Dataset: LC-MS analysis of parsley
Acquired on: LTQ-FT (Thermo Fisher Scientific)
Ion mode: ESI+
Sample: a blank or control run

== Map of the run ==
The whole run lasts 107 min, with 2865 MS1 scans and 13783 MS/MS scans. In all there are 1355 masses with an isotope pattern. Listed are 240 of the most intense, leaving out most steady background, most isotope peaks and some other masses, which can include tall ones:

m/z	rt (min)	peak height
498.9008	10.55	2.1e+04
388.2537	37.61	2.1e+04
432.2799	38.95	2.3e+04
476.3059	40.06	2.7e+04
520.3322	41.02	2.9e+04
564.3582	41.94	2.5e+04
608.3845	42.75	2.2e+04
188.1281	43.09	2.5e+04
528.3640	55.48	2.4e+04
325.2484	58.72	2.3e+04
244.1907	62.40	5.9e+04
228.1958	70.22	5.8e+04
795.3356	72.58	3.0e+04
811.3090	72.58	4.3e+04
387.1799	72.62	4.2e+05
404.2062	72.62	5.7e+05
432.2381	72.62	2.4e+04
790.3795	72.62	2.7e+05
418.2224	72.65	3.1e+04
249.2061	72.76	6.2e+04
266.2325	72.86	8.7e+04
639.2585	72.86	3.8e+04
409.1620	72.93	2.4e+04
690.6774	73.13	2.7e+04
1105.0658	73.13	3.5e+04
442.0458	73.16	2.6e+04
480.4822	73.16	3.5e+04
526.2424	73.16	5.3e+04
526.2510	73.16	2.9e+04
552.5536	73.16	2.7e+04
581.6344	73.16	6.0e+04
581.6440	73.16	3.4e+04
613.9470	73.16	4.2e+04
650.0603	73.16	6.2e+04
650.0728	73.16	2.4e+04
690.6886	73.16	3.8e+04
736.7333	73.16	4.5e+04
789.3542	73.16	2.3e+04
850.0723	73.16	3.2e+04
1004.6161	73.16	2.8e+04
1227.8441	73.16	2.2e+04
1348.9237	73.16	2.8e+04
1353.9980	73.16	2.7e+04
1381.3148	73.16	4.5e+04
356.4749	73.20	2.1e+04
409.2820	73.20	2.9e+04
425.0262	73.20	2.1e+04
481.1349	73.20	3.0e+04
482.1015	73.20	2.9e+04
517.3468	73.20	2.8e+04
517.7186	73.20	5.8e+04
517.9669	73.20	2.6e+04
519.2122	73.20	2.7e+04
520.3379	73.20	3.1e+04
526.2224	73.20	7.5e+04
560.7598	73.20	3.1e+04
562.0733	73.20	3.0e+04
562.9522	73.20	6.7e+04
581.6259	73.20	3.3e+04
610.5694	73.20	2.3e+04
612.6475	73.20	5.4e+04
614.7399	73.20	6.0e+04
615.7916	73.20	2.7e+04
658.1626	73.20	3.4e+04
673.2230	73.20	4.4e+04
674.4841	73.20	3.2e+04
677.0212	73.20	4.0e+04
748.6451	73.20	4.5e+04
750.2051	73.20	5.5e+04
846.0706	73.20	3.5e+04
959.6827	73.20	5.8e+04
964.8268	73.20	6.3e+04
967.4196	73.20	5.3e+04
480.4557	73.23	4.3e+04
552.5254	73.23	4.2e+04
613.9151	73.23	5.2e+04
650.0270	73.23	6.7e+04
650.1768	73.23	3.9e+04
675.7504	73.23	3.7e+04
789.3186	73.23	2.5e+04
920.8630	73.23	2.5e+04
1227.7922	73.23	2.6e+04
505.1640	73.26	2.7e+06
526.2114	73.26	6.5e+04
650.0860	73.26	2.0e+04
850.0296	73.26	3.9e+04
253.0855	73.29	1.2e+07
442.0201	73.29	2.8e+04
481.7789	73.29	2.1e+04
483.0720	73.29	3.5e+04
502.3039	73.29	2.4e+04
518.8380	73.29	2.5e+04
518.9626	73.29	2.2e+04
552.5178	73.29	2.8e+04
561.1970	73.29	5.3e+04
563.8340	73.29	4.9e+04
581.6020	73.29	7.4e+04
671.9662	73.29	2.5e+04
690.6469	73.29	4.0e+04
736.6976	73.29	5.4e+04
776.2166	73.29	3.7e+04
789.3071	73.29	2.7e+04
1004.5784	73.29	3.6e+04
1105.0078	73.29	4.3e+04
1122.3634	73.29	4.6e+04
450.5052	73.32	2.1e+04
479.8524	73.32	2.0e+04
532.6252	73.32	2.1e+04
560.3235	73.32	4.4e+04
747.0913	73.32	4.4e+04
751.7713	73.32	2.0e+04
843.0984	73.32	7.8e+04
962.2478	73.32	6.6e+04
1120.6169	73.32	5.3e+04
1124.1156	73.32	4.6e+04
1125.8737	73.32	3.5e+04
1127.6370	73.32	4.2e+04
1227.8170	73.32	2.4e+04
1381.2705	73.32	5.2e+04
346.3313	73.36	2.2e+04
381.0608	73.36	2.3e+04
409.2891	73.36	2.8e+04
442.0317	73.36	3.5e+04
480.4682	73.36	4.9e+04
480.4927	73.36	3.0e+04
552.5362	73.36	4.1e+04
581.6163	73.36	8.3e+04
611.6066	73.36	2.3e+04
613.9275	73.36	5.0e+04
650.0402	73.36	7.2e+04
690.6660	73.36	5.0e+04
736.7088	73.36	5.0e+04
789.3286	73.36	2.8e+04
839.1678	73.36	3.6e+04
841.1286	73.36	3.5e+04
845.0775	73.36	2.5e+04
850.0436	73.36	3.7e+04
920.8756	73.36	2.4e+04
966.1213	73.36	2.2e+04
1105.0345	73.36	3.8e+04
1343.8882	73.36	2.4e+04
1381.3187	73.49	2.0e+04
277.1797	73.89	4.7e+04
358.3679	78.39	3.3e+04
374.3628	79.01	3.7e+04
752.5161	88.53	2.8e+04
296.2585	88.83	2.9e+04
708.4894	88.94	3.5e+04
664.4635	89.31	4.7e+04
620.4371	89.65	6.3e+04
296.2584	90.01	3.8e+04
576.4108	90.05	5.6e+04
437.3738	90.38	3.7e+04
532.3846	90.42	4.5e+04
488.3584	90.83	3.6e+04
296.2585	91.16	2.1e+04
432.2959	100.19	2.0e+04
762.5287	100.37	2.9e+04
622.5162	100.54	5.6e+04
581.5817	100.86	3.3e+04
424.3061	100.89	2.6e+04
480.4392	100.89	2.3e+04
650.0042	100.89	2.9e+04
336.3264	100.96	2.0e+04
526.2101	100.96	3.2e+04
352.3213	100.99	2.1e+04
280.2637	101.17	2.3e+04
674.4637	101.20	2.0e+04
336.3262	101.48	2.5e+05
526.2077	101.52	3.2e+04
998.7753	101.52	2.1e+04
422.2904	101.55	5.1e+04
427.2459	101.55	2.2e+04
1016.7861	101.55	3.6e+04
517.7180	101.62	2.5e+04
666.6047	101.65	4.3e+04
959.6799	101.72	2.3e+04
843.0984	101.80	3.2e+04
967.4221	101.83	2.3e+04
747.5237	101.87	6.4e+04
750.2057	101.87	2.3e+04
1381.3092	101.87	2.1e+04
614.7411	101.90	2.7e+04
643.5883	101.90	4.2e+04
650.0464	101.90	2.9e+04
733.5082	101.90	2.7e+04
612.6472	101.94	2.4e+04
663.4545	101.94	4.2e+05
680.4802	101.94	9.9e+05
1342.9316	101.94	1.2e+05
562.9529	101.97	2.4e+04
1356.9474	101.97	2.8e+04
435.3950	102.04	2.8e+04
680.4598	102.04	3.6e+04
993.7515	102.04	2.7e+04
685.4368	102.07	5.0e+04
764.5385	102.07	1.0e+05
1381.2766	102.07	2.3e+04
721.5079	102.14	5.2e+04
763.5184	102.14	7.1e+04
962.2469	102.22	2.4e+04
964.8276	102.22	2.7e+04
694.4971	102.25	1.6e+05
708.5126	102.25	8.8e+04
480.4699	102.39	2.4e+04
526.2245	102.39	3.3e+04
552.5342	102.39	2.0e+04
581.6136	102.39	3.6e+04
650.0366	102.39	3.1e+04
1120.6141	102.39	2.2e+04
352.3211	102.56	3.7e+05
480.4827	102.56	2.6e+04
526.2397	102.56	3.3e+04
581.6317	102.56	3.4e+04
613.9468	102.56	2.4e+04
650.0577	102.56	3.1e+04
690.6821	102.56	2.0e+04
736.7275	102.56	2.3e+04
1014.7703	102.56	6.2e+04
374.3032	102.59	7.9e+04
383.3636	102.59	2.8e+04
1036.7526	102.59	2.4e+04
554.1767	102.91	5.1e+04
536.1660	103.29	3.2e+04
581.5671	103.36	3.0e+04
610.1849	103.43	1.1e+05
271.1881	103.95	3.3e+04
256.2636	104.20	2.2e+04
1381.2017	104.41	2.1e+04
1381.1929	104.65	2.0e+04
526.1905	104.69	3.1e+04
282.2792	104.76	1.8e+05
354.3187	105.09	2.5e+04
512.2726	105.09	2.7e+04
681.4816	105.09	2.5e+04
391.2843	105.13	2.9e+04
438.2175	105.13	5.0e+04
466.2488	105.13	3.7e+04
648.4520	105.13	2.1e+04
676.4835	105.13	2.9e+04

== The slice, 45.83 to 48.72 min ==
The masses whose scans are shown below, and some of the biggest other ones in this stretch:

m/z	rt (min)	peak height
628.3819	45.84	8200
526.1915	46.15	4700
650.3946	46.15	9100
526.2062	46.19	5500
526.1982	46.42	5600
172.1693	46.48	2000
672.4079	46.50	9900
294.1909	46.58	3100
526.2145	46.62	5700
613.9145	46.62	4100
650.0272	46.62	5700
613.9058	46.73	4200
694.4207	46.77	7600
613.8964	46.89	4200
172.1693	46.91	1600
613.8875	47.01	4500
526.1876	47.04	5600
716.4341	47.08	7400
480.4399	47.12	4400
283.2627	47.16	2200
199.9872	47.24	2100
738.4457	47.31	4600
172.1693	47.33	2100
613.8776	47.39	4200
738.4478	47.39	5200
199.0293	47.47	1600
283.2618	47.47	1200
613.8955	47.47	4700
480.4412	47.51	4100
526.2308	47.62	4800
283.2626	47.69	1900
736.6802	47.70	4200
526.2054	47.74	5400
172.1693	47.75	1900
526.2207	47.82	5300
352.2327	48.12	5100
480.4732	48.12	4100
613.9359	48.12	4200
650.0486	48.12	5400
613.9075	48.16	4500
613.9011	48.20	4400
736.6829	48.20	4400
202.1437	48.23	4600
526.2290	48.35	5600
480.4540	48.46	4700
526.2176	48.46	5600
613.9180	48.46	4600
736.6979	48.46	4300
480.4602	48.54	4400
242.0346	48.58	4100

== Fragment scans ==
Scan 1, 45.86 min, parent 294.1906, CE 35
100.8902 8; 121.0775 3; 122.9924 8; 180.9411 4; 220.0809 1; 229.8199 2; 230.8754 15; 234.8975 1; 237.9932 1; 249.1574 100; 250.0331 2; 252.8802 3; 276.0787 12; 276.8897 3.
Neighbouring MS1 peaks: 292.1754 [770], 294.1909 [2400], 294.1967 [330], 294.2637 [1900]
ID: Candidate ion formulas, none certain: C13H28NO6+, score 0.17. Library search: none.

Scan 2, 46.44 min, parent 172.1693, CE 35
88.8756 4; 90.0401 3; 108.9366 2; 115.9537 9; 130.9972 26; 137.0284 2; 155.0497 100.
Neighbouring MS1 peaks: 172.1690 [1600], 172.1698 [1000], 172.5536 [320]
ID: Tentative composition C10H22NO+. Much of the strong signal is not assigned to this ion.

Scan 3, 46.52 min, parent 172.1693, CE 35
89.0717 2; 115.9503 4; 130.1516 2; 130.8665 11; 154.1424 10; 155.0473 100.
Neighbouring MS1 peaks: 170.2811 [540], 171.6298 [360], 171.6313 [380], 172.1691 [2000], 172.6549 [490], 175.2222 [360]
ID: Tentative composition C10H22NO+. Much of the strong signal is not assigned to this ion.

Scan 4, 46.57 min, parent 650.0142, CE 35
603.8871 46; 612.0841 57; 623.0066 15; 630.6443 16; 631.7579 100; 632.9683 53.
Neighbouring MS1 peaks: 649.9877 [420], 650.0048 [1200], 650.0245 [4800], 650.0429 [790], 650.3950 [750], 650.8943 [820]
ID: Likely inorganic or metal-containing ion. (p = 0.65)

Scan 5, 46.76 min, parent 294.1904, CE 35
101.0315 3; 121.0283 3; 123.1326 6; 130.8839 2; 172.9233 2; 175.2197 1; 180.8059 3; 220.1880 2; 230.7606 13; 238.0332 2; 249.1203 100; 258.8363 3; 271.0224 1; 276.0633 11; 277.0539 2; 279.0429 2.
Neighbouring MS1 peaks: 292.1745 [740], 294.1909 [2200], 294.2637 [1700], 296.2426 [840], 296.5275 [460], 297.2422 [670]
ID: Candidate ion formulas, none certain: C13H28NO6+, score 0.09. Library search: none.

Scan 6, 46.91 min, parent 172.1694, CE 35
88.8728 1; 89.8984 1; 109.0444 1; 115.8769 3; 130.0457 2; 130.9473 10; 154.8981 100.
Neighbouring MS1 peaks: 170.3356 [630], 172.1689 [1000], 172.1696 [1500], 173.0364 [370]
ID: Tentative composition C10H22NO+. Much of the strong signal is not assigned to this ion.

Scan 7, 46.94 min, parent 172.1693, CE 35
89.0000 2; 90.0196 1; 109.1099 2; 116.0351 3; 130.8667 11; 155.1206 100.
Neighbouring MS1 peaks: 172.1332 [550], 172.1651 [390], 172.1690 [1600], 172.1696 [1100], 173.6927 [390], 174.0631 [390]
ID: Tentative composition C10H22NO+. Much of the strong signal is not assigned to this ion. The spectrum may be mixed.

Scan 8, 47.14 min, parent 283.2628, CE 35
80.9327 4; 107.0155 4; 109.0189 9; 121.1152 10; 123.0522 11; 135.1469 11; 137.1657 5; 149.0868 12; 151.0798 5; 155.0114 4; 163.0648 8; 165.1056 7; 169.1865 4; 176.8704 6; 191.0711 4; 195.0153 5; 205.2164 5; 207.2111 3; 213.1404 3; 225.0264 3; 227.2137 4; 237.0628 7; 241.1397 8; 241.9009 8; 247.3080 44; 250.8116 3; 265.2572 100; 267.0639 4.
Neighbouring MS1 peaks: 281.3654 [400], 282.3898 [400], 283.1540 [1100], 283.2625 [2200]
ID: Tentative composition C18H35O2+. Much of the strong signal is not assigned to this ion.

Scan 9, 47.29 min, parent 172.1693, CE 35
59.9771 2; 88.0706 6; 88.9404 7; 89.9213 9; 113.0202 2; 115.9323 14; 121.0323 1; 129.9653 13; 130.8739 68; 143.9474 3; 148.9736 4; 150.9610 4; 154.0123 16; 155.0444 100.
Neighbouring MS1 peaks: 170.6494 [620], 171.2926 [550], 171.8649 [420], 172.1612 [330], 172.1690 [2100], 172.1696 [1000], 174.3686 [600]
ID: Tentative composition C10H22NO+. Much of the strong signal is not assigned to this ion.

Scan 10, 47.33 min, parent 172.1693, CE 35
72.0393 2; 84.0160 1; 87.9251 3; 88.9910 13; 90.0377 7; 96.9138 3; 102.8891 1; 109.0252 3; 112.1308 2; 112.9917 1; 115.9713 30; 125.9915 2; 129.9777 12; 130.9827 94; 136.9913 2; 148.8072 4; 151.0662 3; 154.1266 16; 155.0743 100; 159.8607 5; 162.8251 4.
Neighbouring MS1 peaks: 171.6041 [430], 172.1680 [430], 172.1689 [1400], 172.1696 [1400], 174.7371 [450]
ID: Tentative composition C10H22NO+. Much of the strong signal is not assigned to this ion. The spectrum may be mixed.

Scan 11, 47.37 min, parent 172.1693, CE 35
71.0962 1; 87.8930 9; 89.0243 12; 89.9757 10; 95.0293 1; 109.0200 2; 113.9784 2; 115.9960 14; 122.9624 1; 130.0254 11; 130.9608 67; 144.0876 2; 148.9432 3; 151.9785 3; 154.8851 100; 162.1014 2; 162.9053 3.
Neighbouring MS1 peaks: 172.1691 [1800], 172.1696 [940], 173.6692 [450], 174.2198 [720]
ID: Tentative composition C10H22NO+. Much of the strong signal is not assigned to this ion.

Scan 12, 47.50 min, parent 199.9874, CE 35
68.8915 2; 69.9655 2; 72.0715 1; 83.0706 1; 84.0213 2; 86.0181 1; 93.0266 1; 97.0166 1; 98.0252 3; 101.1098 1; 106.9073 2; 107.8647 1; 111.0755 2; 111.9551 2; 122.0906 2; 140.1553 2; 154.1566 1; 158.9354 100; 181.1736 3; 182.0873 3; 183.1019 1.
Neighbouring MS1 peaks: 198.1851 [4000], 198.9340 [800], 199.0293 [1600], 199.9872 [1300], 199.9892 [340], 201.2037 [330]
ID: Likely inorganic or metal-containing ion. This scan alone may not settle the call. (p = 0.78)

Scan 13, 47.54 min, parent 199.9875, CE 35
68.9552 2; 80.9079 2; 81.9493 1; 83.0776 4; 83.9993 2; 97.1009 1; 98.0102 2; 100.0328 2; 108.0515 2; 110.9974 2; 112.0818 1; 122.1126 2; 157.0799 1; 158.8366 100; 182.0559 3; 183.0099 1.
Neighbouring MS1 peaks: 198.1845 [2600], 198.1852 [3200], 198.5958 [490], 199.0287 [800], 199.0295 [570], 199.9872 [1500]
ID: Likely inorganic or metal-containing ion. (p = 0.80)

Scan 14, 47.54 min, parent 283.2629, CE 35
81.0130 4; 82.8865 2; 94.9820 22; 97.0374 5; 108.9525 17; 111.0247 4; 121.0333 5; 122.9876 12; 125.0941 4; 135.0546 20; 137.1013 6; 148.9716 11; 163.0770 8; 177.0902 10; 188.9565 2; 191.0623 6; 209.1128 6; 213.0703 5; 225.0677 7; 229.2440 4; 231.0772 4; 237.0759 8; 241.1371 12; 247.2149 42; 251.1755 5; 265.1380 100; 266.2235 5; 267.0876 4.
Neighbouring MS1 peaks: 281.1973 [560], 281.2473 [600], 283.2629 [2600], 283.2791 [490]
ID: Tentative composition C18H35O2+. Much of the strong signal is not assigned to this ion.

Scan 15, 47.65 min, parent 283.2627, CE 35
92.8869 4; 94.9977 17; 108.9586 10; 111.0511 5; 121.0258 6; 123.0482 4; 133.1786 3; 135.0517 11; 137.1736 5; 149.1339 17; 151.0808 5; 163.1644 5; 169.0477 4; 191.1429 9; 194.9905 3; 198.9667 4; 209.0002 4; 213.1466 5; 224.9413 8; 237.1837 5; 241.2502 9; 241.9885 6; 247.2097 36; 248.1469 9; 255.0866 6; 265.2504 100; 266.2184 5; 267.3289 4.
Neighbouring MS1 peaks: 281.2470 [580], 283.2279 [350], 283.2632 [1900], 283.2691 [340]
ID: Tentative composition C18H35O2+.

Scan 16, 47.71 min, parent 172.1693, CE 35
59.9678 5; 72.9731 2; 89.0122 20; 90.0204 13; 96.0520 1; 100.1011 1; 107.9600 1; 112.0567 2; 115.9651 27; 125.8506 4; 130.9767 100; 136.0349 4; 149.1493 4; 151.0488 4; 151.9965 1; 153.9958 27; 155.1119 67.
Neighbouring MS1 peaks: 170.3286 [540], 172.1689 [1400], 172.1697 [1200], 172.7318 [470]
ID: Tentative composition C10H22NO+. Much of the strong signal is not assigned to this ion. The spectrum may be mixed.

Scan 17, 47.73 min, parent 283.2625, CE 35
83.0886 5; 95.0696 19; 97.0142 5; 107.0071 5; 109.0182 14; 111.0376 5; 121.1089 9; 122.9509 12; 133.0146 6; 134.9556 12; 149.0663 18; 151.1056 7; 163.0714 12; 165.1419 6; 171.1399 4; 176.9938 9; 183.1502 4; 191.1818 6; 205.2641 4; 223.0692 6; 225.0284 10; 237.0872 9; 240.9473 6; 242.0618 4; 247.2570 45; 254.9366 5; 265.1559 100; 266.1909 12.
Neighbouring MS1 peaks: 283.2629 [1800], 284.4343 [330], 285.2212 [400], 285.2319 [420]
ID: Tentative composition C18H35O2+. This scan alone may not settle the call. Much of the strong signal is not assigned to this ion.

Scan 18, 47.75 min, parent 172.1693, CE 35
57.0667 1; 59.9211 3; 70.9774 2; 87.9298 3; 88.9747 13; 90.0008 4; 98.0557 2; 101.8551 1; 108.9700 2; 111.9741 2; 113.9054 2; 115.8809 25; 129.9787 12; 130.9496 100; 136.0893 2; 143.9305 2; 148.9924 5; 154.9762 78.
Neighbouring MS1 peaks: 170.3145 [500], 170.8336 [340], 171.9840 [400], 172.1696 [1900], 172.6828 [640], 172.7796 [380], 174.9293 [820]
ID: Tentative composition C10H22NO+. Much of the strong signal is not assigned to this ion.

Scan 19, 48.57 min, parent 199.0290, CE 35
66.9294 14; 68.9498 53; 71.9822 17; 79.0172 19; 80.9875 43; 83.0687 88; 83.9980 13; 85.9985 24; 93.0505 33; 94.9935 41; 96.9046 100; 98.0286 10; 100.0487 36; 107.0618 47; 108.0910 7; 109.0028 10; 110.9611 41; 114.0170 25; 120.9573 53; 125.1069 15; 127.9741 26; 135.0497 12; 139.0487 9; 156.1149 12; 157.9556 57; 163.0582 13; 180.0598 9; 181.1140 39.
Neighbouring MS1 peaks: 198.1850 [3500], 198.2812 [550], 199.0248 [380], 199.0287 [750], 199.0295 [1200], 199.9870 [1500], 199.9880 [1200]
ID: No confident formula. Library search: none. The spectrum may be mixed.

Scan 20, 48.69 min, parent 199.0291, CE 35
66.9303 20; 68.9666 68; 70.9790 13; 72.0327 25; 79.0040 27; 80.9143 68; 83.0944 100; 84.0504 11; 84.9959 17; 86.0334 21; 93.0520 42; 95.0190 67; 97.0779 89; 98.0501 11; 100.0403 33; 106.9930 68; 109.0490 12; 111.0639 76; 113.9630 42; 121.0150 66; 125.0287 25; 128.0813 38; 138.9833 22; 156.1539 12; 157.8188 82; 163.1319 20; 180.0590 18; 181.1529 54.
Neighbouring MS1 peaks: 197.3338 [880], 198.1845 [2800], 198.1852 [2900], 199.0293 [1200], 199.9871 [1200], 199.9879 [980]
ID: Neutral losses: C2H2O3 to 125.0287. No confident formula. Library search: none.

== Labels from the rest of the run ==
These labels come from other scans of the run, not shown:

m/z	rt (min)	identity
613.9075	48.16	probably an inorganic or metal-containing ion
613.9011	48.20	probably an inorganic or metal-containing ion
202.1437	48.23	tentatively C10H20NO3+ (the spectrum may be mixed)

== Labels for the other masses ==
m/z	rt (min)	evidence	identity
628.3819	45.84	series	probably a PEG-type polymer or detergent, in a series 44.026 Da apart in neutral mass
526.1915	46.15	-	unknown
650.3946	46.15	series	probably a PEG-type polymer or detergent, in a series 44.026 Da apart in neutral mass
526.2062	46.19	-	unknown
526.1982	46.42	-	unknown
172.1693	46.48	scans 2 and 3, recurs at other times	tentatively C10H22NO+ (the spectrum may be mixed) (perhaps background, or a peak's tail)
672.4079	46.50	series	probably a PEG-type polymer or detergent, in a series 44.026 Da apart in neutral mass
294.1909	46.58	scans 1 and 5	unknown
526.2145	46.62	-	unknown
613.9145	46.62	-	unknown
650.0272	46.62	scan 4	probably an inorganic or metal-containing ion
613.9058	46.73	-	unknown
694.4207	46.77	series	probably a PEG-type polymer or detergent, in a series 44.026 Da apart in neutral mass
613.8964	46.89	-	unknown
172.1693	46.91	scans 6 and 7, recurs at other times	tentatively C10H22NO+ (the spectrum may be mixed) (perhaps background, or a peak's tail)
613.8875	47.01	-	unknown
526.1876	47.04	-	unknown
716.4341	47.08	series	probably a PEG-type polymer or detergent, in a series 44.026 Da apart in neutral mass
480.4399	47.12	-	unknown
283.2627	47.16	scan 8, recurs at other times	tentatively C18H35O2+ (the spectrum may be mixed) (perhaps background, or a peak's tail)
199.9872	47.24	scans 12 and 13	probably an inorganic or metal-containing ion
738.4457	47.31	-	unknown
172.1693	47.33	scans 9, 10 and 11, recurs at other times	tentatively C10H22NO+ (the spectrum may be mixed) (perhaps background, or a peak's tail)
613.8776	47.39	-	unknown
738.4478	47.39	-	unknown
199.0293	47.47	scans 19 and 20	unknown
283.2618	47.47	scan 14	tentatively C18H35O2+ (the spectrum may be mixed)
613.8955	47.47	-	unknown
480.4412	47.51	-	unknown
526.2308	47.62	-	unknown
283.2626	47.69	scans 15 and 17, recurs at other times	tentatively C18H35O2+ (perhaps background, or a peak's tail)
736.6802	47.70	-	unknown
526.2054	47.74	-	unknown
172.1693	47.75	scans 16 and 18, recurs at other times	tentatively C10H22NO+ (the spectrum may be mixed) (perhaps background, or a peak's tail)
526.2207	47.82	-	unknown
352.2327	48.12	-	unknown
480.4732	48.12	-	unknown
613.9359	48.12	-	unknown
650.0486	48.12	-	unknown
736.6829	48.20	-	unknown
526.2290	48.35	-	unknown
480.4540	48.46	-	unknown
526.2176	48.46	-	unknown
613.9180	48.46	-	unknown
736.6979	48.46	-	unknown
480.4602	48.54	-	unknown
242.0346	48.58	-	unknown